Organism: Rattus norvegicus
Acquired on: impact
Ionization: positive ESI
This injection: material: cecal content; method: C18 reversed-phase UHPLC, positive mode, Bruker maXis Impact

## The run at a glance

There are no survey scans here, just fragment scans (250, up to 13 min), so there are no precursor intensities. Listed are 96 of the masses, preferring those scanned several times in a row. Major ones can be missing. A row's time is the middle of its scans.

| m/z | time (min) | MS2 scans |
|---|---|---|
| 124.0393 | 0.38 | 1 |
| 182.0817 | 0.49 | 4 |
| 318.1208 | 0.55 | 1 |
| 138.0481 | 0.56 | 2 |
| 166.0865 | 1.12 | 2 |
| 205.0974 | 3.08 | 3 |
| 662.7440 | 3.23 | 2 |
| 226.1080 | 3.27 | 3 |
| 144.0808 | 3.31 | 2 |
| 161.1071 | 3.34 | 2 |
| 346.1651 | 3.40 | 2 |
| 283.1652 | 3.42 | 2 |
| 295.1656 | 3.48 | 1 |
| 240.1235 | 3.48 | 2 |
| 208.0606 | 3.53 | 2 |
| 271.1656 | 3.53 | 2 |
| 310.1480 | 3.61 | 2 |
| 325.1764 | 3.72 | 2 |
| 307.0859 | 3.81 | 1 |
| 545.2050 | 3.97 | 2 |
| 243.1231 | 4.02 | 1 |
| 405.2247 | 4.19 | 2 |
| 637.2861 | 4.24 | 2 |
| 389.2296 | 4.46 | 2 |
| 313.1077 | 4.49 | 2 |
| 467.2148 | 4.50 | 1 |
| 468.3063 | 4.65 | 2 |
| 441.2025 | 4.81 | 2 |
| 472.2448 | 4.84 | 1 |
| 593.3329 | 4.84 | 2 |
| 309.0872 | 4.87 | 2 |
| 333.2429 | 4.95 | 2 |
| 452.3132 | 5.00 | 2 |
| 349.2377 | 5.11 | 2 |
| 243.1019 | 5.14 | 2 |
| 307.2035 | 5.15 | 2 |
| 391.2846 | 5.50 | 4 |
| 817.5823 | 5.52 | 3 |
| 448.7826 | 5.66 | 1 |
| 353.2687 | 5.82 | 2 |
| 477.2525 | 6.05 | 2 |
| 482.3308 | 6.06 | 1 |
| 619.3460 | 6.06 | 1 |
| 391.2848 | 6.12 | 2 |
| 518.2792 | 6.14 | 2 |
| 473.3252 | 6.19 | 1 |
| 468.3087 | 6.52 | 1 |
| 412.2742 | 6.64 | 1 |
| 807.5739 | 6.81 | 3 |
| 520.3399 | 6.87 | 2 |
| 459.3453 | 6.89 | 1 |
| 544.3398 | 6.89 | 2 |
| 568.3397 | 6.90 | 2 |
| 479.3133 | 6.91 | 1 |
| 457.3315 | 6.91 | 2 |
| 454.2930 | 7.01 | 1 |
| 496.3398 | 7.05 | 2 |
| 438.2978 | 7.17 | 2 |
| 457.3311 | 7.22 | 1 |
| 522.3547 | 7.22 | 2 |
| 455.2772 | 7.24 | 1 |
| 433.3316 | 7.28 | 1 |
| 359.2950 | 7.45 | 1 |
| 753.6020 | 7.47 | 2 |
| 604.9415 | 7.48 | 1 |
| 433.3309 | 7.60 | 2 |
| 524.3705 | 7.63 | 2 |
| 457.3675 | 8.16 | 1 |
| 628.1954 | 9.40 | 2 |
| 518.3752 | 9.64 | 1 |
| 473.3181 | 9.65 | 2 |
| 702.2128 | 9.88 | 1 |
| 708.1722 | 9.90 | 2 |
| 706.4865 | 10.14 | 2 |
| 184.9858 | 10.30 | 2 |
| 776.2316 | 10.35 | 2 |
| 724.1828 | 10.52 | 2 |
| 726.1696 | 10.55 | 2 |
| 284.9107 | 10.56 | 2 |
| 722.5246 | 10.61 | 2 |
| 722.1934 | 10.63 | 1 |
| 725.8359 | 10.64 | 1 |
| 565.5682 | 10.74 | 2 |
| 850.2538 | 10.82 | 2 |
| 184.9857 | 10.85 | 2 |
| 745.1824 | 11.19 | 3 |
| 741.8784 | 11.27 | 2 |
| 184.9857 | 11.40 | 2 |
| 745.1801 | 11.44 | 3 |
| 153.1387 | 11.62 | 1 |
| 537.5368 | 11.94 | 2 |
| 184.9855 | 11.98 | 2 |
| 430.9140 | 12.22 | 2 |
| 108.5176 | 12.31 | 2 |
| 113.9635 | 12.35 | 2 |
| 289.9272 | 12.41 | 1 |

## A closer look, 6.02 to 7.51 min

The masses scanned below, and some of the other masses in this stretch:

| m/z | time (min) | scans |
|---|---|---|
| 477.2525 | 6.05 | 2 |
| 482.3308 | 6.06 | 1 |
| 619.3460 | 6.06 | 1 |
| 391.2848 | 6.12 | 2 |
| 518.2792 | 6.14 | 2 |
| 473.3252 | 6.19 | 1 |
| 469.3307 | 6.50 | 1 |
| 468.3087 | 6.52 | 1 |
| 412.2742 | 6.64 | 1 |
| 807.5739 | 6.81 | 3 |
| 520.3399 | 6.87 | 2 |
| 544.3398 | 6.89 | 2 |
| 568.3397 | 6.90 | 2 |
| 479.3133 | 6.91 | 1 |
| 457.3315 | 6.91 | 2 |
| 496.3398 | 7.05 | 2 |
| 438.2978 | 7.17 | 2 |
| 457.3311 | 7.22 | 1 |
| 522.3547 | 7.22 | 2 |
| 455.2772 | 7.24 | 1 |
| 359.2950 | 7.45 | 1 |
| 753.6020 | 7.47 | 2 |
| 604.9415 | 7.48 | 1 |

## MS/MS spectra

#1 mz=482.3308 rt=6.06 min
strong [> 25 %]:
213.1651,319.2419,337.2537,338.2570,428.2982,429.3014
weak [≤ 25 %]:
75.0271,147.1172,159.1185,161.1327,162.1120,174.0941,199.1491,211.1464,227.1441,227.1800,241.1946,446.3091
Tentatively CSCCNC(=O)CCC(C)C1CCC2C3C(O)CC4CC(O)CCC4(C)C3CC(O)C12C (C27H47NO4S, [M+H]+).
Ranked candidates for C27H47NO4S [M+H]+:
- CSCCNC(=O)CCC(C)C1CCC2C3C(O)CC4CC(O)CCC4(C)C3CC(O)C12C, p=50%
- CSCCNC(=O)CCC(C)C1CCC2C3C(O)C(O)C4CC(O)CCC4(C)C3CCC12C, p=9%
- not listed, p=41%
Peak assignments:
- 75.0271 C3H7S+
- 147.1172 C11H15+
- 161.1327 C12H17+
- 162.1120 C7H16NO3+
- 174.0941 C8H16NOS+
- 227.1441 C16H19O+
- 227.1800 C17H23+
- 241.1946 C18H25+
- 319.2419 C24H31+
- 337.2537 C24H33O+
- 428.2982 C27H42NOS+ loss of 3 H2O
- 446.3091 C27H44NO2S+ loss of 2 H2O

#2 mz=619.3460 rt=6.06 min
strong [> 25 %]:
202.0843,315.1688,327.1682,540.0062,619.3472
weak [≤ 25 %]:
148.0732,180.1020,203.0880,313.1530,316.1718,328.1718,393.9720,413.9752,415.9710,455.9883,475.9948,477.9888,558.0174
Likely Stercobilinogen, CCC1C(=O)NC(Cc2[nH]c(Cc3[nH]c(CC4NC(=O)C(C)C4CC)c(C)c3CCC(=O)O)c(CCC(=O)O)c2C)C1C (C33H48N4O6, [M+Na]+).
Ranked candidates for C33H48N4O6 [M+Na]+:
- Stercobilinogen, CCC1C(=O)NC(Cc2[nH]c(Cc3[nH]c(CC4NC(=O)C(C)C4CC)c(C)c3CCC(=O)O)c(CCC(=O)O)c2C)C1C, p=71%
- not listed, p=29%
Peak assignments:
- 148.0732 C7H11NNaO+
- 180.1020 C10H14NO2+
- 202.0843 C10H13NNaO2+
- 327.1682 C17H24N2NaO3+
- 619.3472 precursor

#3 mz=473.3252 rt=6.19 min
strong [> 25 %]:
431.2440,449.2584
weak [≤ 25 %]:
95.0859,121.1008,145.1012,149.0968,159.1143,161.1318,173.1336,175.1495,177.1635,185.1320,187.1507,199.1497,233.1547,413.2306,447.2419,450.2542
Tentative composition C29H45O5+.

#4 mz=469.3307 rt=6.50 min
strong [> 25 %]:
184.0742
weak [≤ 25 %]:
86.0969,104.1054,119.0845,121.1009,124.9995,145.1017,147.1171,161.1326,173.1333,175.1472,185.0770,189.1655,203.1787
Fragments with one fitting formula: 161.1326 C12H17+, 145.1017 C11H13+, 86.0969 C5H12N+.

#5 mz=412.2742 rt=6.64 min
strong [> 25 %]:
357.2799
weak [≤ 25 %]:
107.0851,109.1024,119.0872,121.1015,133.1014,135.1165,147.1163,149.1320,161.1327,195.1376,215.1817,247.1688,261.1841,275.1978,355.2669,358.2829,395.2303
Fragments with one fitting formula: 161.1327 C12H17+, 149.1320 C11H17+, 147.1163 C11H15+, 135.1165 C10H15+, 133.1014 C10H13+, 121.1015 C9H13+, 107.0851 C8H11+.

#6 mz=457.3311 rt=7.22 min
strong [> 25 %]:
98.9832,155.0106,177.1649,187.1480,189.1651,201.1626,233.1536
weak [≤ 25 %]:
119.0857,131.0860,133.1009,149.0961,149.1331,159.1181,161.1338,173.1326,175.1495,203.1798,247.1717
Composition C29H45O4+; not identified further. A better scan would help confirm this.

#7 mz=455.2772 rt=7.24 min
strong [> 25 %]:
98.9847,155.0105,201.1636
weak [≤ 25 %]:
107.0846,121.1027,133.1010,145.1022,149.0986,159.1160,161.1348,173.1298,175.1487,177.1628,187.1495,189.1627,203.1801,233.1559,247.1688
Tentative composition C21H44O8P+. This spectrum alone may not be enough to confirm it.
Peak assignments:
- 98.9847 H4O4P+
- 107.0846 C8H11+
- 133.1010 C10H13+
- 155.0105 C3H8O5P+
- 159.1160 C12H15+
- 175.1487 C13H19+
- 177.1628 C13H21+
- 201.1636 C15H21+
- 203.1801 C15H23+
- 247.1688 C16H23O2+

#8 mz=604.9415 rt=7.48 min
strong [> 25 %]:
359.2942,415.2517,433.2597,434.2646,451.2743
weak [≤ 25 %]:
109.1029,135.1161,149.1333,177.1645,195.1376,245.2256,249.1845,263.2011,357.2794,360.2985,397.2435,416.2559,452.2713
Fragments with one fitting formula: 135.1161 C10H15+.

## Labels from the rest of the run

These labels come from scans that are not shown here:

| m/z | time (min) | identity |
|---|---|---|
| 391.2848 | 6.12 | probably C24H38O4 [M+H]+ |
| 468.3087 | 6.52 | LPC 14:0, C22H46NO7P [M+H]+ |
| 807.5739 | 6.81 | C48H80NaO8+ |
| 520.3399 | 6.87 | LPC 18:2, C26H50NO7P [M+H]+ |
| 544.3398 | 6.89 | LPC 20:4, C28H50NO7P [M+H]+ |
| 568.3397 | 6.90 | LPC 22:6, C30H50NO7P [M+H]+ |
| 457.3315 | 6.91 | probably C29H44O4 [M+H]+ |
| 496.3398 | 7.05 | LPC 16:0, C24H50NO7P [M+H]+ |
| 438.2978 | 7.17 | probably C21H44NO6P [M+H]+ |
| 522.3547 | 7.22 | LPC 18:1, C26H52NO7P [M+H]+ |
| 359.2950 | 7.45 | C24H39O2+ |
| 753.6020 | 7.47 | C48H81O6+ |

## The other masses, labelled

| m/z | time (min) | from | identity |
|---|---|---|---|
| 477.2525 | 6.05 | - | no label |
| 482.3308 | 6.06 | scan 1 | tentatively CSCCNC(=O)CCC(C)C1CCC2C3C(O)CC4CC(O)CCC4(C)C3CC(O)C12C, C27H47NO4S [M+H]+ |
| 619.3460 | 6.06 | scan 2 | likely Stercobilinogen, C33H48N4O6 [M+Na]+ |
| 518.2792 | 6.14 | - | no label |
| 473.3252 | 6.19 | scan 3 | tentatively C29H45O5+ |
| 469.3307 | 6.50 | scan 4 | no label |
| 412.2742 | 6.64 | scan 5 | no label |
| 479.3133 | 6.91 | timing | probably [M+Na]+ of the molecule that gives 457.3315 (C29H44O4) |
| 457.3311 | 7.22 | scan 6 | probably C29H45O4+ |
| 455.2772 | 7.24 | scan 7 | tentatively C21H44O8P+ |
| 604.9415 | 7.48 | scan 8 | no label |

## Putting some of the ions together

- At 6.91 min, 2 masses probably come from one molecule, C29H44O4: 457.3315 [M+H]+ and 479.3133 [M+Na]+.